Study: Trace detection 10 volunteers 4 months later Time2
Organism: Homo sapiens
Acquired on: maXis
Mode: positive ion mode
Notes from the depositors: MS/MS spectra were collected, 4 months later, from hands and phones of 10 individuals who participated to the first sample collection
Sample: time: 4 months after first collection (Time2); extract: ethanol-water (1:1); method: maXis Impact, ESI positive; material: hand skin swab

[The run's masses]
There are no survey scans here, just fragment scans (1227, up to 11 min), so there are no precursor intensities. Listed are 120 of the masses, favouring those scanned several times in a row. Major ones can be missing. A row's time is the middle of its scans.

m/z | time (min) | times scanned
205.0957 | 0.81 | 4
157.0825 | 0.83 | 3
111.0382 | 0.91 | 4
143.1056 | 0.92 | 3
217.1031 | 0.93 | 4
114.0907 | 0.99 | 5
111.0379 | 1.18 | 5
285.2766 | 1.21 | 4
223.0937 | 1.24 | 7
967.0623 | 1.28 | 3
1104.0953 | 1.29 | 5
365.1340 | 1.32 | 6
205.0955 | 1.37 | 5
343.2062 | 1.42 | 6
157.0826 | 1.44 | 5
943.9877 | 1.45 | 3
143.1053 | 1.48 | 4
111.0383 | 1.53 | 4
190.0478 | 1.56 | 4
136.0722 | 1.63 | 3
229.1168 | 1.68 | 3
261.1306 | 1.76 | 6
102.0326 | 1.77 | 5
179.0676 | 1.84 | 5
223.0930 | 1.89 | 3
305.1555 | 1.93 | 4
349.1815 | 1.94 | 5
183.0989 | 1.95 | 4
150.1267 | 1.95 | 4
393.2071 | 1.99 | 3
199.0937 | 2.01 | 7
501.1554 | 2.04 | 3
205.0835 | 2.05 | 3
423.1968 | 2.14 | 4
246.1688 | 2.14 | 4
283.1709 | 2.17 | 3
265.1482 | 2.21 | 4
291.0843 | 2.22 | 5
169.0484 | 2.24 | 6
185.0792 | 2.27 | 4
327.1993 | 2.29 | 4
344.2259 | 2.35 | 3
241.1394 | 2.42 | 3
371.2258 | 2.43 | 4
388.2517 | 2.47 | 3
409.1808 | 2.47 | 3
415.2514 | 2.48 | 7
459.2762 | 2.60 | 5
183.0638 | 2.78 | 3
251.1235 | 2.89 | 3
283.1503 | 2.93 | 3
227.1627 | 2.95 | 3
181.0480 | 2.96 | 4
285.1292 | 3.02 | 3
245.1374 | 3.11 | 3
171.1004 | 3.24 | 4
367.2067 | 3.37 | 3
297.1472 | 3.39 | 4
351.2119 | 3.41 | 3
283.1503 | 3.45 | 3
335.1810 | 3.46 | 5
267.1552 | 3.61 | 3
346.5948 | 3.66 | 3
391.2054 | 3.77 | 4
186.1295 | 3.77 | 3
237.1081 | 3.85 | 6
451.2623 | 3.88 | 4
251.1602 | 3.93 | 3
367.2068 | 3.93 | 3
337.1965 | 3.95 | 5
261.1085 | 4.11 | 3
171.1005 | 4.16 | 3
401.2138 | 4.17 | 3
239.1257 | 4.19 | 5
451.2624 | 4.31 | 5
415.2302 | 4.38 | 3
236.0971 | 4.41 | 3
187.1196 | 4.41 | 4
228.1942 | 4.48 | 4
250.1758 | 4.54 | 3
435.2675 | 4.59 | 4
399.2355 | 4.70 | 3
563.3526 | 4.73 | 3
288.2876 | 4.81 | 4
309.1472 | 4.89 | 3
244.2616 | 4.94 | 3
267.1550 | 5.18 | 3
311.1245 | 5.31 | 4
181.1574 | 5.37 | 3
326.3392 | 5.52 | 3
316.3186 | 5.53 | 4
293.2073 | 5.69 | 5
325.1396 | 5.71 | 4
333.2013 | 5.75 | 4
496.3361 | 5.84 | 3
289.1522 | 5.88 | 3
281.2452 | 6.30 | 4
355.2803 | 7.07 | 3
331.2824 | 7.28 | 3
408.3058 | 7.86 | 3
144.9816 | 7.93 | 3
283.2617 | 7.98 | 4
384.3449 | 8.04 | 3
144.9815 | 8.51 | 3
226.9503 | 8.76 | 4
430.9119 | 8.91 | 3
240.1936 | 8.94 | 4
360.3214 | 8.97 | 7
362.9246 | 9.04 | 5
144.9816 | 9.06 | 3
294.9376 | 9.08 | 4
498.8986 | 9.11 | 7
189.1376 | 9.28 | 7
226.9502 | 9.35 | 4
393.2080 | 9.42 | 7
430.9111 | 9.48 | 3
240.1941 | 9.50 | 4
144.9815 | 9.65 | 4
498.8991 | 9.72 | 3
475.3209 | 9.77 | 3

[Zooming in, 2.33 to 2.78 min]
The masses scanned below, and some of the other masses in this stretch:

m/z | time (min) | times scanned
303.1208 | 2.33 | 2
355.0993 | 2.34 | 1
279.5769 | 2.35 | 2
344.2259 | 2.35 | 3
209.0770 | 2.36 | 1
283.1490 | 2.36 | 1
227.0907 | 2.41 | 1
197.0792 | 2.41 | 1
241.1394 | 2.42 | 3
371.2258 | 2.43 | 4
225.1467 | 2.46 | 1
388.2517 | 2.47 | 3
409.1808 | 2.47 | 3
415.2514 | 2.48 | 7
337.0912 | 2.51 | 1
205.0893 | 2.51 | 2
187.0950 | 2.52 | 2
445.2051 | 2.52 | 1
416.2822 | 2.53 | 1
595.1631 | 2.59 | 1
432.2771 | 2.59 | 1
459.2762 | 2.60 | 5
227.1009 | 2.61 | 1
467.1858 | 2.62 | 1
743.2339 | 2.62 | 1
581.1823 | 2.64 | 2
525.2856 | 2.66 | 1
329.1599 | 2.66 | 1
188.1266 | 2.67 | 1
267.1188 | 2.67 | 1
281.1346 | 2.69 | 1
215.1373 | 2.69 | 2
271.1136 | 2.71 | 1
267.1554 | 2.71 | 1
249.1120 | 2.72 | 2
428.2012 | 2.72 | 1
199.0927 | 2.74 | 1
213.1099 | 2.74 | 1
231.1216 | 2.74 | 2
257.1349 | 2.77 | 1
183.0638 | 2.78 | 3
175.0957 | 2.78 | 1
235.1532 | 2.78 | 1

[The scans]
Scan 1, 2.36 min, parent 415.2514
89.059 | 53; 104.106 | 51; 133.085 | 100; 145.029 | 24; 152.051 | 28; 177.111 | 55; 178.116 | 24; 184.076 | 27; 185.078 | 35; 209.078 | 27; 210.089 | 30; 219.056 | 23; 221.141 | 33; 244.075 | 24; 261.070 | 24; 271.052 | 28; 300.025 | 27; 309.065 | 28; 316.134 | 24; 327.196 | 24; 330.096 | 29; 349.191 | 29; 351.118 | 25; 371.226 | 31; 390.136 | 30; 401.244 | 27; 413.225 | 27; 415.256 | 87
The ion is C18H39O10+. This scan alone may not settle the call. Some main peaks are unassigned, so the spectrum may be mixed.

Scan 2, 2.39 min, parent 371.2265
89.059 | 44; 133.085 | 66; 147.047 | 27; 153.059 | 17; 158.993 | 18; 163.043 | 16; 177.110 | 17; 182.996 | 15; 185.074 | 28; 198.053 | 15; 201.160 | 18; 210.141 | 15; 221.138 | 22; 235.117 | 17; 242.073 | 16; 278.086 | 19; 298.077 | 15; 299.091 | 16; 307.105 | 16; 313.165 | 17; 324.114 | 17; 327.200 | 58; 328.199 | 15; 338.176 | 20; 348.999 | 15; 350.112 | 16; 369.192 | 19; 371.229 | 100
Best ion formula, uncertain: C16H35O9+. Some main peaks are unassigned, so the spectrum may be mixed.

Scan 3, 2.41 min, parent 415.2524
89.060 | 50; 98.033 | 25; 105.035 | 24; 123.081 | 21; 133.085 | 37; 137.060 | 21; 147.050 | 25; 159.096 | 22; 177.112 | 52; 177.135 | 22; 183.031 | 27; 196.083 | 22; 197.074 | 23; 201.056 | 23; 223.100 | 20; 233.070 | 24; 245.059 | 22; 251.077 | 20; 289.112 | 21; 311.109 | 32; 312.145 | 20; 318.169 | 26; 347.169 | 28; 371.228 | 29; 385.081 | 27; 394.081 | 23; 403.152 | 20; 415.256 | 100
The ion is C18H39O10+. This scan alone may not settle the call. Some main peaks are unassigned, so the spectrum may be mixed.

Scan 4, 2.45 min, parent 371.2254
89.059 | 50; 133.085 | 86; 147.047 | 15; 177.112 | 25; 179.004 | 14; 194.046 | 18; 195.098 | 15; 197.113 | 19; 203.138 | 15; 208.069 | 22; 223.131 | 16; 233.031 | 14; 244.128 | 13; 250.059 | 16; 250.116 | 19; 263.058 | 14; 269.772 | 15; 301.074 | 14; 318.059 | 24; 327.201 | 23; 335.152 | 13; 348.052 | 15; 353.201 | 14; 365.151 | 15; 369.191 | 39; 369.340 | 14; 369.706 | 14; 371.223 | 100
Best ion formula, uncertain: C16H35O9+. This scan alone may not settle the call. Some main peaks are unassigned, so the spectrum may be mixed.

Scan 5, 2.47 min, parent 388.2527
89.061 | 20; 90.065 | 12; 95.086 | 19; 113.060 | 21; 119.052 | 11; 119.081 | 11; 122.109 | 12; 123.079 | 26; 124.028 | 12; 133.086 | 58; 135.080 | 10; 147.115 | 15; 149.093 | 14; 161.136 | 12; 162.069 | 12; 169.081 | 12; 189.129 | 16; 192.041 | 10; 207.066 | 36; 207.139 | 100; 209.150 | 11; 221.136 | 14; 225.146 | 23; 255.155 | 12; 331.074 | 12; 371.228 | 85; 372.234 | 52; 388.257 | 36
[M+NH4]+ of C16H34O9, probably Octaethylene glycol, OCCOCCOCCOCCOCCOCCOCCOCCO. Estimated probability 0.75. Class: Organooxygen compounds. This scan alone may not settle the call.
Peaks:
- 89.061 C4H9O2+
- 95.086 C7H11+
- 113.060 C6H9O2+
- 123.079 C8H11O+
- 133.086 C6H13O3+
- 135.080 C9H11O+
- 147.115 C11H15+
- 189.129 C13H17O+
- 207.139 C13H19O2+
- 225.146 C13H21O3+
- 371.228 C16H35O9+ (NH3 lost)
- 388.257 precursor
Candidates for C16H34O9 [M+NH4]+, with the chance of each:
- Octaethylene glycol, OCCOCCOCCOCCOCCOCCOCCOCCO: 0.75
- none of these: 0.25

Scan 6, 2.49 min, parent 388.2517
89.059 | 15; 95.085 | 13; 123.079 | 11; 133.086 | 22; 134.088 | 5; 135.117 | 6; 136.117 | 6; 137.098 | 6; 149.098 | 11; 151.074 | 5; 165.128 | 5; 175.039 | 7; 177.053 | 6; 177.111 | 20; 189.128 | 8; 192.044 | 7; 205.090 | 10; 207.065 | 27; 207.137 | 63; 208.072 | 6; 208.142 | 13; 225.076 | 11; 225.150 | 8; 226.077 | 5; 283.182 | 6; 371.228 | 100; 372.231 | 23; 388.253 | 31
Best ion formula, uncertain: C16H38NO9+. Another ion of the same compound would help confirm this. Estimated probability 0.62.
Peaks:
- 89.059 C4H9O2+
- 95.085 C7H11+
- 123.079 C8H11O+
- 133.086 C6H13O3+
- 135.117 C10H15+
- 137.098 C9H13O+
- 151.074 C9H11O2+
- 165.128 C11H17O+
- 177.053 C10H9O3+
- 177.111 C8H17O4+
- 189.128 C13H17O+
- 207.137 C13H19O2+
- 225.150 C13H21O3+
- 371.228 C16H35O9+ (NH3 lost)
- 388.253 precursor

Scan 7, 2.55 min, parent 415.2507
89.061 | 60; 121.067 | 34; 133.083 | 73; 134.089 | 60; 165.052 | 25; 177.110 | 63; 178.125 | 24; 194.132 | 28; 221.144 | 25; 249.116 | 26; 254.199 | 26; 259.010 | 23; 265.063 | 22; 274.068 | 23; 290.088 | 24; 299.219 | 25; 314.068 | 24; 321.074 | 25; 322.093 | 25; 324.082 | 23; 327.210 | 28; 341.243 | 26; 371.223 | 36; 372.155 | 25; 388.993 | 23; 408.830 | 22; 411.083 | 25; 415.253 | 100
Best ion formula, uncertain: C18H39O10+. This scan alone may not settle the call. Some main peaks are unassigned, so the spectrum may be mixed.

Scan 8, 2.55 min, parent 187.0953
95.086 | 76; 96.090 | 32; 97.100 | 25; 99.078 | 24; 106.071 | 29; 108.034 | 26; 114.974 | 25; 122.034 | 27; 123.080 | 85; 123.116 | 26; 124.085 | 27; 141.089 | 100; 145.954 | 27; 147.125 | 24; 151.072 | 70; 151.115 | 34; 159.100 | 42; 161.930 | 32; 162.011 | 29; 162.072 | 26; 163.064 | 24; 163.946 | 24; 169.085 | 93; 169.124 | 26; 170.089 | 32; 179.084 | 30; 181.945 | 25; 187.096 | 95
Best ion formula, uncertain: C9H15O4+. This scan alone may not settle the call. Some main peaks are unassigned, so the spectrum may be mixed.

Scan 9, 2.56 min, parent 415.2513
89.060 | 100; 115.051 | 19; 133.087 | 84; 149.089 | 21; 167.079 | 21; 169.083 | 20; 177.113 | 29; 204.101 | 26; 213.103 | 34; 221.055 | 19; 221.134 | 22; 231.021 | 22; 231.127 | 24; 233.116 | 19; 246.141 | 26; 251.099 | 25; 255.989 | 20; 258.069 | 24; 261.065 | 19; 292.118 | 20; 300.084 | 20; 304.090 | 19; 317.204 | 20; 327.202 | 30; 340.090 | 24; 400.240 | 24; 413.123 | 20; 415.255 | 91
Best ion formula, uncertain: C18H39O10+. This scan alone may not settle the call. Some main peaks are unassigned, so the spectrum may be mixed.

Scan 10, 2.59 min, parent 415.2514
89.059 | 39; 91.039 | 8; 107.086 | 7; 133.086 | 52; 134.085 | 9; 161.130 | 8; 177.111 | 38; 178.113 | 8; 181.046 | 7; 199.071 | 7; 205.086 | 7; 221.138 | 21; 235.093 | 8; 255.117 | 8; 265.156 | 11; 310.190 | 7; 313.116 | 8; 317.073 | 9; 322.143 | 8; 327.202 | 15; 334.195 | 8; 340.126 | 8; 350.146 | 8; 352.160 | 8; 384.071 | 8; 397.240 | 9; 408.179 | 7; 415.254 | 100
[M+H]+ of C18H38O10, probably Nonaethylene glycol, OCCOCCOCCOCCOCCOCCOCCOCCOCCO.

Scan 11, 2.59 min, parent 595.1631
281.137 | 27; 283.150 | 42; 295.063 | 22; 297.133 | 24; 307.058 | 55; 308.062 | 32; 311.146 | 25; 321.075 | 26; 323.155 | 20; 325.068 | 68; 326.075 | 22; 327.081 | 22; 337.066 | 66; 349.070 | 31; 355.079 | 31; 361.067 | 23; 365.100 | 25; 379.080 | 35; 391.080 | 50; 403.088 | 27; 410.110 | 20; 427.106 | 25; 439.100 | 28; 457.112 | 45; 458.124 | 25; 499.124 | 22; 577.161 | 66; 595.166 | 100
The ion is C27H31O15+. Estimated probability 1.00.
Peaks:
- 281.137 C15H21O5+
- 297.133 C15H21O6+
- 307.058 C18H11O5+
- 321.075 C19H13O5+
- 337.066 C19H13O6+
- 355.079 C19H15O7+
- 365.100 C21H17O6+
- 403.088 C16H19O12+
- 457.112 C23H21O10+
- 499.124 C25H23O11+
- 577.161 C27H29O14+ (H2O lost)
- 595.166 precursor

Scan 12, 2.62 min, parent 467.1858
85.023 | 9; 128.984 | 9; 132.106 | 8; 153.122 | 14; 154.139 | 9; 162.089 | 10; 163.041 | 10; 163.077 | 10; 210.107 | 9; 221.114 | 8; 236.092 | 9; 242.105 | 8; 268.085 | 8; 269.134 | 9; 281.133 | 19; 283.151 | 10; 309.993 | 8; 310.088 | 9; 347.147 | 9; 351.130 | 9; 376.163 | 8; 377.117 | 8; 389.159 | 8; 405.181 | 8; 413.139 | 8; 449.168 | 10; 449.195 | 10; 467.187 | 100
Tentatively dihydrophaseic acid 4-O-glucoside, CC(C=CC1(O)C2(C)COC1(C)CC(OC1OC(CO)C(O)C(O)C1O)C2)=CC(=O)O or a related isomer (C21H32O10, [M+Na]+). Another ion of the same compound would help confirm this. Estimated probability 0.57.
Peaks:
- 128.984 C4HO5+
- 163.077 C10H11O2+
- 221.114 C11H18NaO3+
- 269.134 C12H22NaO5+
- 281.133 C13H22NaO5+
- 377.117 C17H22NaO8+ (C4H10O2 lost)
- 467.187 precursor

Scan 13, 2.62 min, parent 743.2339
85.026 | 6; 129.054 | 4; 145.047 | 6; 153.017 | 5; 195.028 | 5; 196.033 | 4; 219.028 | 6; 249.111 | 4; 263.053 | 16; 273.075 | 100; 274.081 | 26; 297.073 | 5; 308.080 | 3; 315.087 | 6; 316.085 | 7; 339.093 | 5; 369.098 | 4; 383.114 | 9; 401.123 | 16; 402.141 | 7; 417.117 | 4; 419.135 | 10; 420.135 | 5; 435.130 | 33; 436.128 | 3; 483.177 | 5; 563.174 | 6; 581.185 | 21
Ion C33H43O19+, likely [M+H]+ of C33H42O19; structure open. Estimated probability 0.96. Class: Flavonoids.
Peaks:
- 129.054 C6H9O3+
- 153.017 C7H5O4+
- 195.028 C9H7O5+
- 219.028 C11H7O5+
- 249.111 C14H17O4+
- 263.053 C13H11O6+
- 273.075 C15H13O5+
- 315.087 C17H15O6+
- 339.093 C12H19O11+
- 401.123 C21H21O8+
- 417.117 C21H21O9+
- 419.135 C21H23O9+
- 483.177 C30H27O6+
- 563.174 C27H31O13+
- 581.185 C27H33O14+

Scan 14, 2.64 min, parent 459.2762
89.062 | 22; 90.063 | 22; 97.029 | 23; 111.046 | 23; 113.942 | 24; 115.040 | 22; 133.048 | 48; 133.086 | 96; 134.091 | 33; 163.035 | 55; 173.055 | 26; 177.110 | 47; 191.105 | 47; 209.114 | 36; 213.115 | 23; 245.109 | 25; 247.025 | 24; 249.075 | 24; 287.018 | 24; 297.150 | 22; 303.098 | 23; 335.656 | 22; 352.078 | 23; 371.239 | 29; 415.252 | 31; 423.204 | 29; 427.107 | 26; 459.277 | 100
The ion is C20H43O11+. This scan alone may not settle the call. Some main peaks are unassigned, so the spectrum may be mixed.

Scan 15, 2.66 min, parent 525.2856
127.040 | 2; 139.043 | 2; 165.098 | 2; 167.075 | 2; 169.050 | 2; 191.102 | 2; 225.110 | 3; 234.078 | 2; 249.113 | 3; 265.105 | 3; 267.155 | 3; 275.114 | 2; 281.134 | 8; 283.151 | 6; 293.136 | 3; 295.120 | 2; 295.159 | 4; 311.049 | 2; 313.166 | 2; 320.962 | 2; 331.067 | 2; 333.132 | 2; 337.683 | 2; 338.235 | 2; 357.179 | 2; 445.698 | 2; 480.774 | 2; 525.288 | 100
Best ion formula, uncertain: C22H46NaO12+. Another ion of the same compound would help confirm this.

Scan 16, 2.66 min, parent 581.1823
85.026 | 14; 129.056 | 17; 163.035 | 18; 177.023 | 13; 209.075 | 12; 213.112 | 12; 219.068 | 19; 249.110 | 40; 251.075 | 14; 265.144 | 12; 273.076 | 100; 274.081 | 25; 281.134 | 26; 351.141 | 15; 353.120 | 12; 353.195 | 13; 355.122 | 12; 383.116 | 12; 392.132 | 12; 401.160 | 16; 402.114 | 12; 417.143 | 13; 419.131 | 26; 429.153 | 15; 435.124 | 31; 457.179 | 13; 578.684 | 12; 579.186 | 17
Best ion formula, uncertain: C27H33O14+. Estimated probability 0.68.
Peaks:
- 129.056 C6H9O3+
- 213.112 C11H17O4+
- 249.110 C14H17O4+
- 251.075 C9H15O8+
- 265.144 C15H21O4+
- 273.076 C15H13O5+
- 281.134 C22H17+
- 353.195 C19H29O6+
- 355.122 C13H23O11+
- 401.160 C22H25O7+
- 417.143 C18H25O11+
- 419.131 C21H23O9+
- 429.153 C23H25O8+
- 435.124 C21H23O10+

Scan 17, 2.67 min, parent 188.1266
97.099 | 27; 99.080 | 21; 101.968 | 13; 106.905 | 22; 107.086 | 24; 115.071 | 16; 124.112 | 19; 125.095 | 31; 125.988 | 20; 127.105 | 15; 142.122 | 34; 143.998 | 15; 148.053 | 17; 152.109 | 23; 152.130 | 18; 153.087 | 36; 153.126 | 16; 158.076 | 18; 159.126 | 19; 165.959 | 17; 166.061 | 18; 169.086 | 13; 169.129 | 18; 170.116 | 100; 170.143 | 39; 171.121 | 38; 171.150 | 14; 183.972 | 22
Best ion formula, uncertain: C9H18NO3+. Some main peaks are unassigned, so the spectrum may be mixed.

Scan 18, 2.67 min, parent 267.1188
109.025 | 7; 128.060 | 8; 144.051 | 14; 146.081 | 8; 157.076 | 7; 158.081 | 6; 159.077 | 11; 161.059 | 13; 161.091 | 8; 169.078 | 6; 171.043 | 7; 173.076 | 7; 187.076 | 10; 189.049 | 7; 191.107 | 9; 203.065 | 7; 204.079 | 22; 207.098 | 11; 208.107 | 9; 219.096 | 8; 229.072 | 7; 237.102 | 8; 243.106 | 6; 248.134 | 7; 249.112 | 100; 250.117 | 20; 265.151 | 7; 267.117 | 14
Best ion formula, uncertain: C14H19O5+. This scan alone may not settle the call. Estimated probability 0.61.
Peaks:
- 161.059 C10H9O2+
- 171.043 C11H7O2+
- 187.076 C12H11O2+
- 191.107 C12H15O2+ (C2H4O3 lost)
- 249.112 C14H17O4+ (H2O lost)

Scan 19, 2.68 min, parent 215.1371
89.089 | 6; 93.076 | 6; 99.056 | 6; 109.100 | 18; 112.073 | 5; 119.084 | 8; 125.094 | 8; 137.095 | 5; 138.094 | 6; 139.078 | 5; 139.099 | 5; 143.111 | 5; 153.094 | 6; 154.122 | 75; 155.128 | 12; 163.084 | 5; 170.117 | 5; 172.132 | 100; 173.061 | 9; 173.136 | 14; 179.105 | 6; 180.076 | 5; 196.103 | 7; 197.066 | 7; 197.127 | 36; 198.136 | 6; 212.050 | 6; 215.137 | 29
Ion C10H19N2O3+, likely [M+H]+ of C10H18N2O3; structure open. Estimated probability 0.93.
Peaks:
- 99.056 C4H7N2O+
- 109.100 C8H13+
- 119.084 C9H11+
- 125.094 C8H13O+ (C2H6N2O2 lost)
- 137.095 C9H13O+ (CH6N2O2 lost)
- 154.122 C9H16NO+ (CH3NO2 lost)
- 170.117 C9H16NO2+ (CH3NO lost)
- 172.132 C9H18NO2+ (HNCO lost)
- 197.127 C10H17N2O2+ (H2O lost)
- 215.137 precursor
Candidates for C10H18N2O3 [M+H]+, with the chance of each:
- Dethiobiotin, CC1NC(=O)NC1CCCCCC(=O)O: 0.37
- 2-[1-[(carbamoylamino)methyl]cyclohexyl]acetic acid, NC(=O)NCC1(CC(=O)O)CCCCC1: 0.16
- none of these: 0.47

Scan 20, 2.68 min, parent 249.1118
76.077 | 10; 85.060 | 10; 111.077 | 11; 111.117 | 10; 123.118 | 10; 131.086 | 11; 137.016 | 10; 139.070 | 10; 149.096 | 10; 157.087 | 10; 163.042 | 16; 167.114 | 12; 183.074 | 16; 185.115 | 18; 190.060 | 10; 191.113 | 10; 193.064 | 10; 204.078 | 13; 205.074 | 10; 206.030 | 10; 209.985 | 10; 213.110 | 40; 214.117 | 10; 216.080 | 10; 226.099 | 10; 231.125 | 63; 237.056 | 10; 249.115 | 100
Best ion formula, uncertain: C14H17O4+. This scan alone may not settle the call. Some main peaks are unassigned, so the spectrum may be mixed.

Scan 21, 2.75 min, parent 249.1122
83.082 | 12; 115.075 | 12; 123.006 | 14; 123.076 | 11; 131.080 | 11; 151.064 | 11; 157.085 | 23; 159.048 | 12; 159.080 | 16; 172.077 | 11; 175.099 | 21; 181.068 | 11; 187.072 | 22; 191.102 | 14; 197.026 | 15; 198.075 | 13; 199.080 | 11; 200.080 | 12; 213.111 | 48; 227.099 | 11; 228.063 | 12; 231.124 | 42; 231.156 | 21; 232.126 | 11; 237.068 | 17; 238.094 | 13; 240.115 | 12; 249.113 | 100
Best ion formula, uncertain: C14H17O4+. This scan alone may not settle the call. Some main peaks are unassigned, so the spectrum may be mixed.

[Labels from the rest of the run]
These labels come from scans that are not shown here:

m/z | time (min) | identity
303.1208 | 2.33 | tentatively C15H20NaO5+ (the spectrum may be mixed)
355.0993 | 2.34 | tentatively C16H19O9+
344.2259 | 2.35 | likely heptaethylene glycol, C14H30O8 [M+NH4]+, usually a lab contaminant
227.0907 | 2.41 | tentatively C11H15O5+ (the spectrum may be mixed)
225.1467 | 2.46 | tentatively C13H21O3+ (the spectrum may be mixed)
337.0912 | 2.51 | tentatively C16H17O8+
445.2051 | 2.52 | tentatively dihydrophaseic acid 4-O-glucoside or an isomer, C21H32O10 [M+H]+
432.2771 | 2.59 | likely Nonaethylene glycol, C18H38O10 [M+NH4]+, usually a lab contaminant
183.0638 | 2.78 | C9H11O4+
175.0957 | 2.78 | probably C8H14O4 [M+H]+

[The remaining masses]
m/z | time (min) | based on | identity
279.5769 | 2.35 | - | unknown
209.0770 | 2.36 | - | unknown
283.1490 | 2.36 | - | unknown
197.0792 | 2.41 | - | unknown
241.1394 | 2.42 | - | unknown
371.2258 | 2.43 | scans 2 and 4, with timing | probably [M+H]+ of the molecule that gives 388.2517 (likely Octaethylene glycol), usually a lab contaminant
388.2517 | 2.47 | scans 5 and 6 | likely Octaethylene glycol, C16H34O9 [M+NH4]+, usually a lab contaminant
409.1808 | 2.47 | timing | probably [M+K]+ of the molecule that gives 388.2517 (likely Octaethylene glycol), usually a lab contaminant
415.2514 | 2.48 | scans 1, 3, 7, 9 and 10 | likely Nonaethylene glycol, C18H38O10 [M+H]+, usually a lab contaminant
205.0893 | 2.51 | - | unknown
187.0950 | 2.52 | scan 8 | tentatively C9H15O4+ (the spectrum may be mixed)
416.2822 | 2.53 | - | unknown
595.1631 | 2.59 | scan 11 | C27H31O15+
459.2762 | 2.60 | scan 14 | probably C20H43O11+ (the spectrum may be mixed), in a PEG-type series, so probably a contaminant
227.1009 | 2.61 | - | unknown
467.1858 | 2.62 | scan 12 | tentatively dihydrophaseic acid 4-O-glucoside or an isomer, C21H32O10 [M+Na]+
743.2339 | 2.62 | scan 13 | probably C33H42O19 [M+H]+
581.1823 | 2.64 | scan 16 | tentatively C27H33O14+
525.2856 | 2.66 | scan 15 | tentatively C22H46NaO12+
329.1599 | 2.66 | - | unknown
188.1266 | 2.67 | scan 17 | tentatively C9H18NO3+ (the spectrum may be mixed)
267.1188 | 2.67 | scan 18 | tentatively C14H19O5+
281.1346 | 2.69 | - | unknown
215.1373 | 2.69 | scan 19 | probably C10H18N2O3 [M+H]+
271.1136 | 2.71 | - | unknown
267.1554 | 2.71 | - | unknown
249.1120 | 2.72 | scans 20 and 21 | tentatively C14H17O4+ (the spectrum may be mixed)
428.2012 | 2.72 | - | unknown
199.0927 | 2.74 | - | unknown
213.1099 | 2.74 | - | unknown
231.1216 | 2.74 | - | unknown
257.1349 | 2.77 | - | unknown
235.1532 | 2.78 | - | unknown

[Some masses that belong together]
- At 2.47 min, 3 masses probably come from one molecule, likely Octaethylene glycol (C16H34O9), usually a lab contaminant: 388.2517 [M+NH4]+, 371.2258 [M+H]+ and 409.1808 [M+K]+.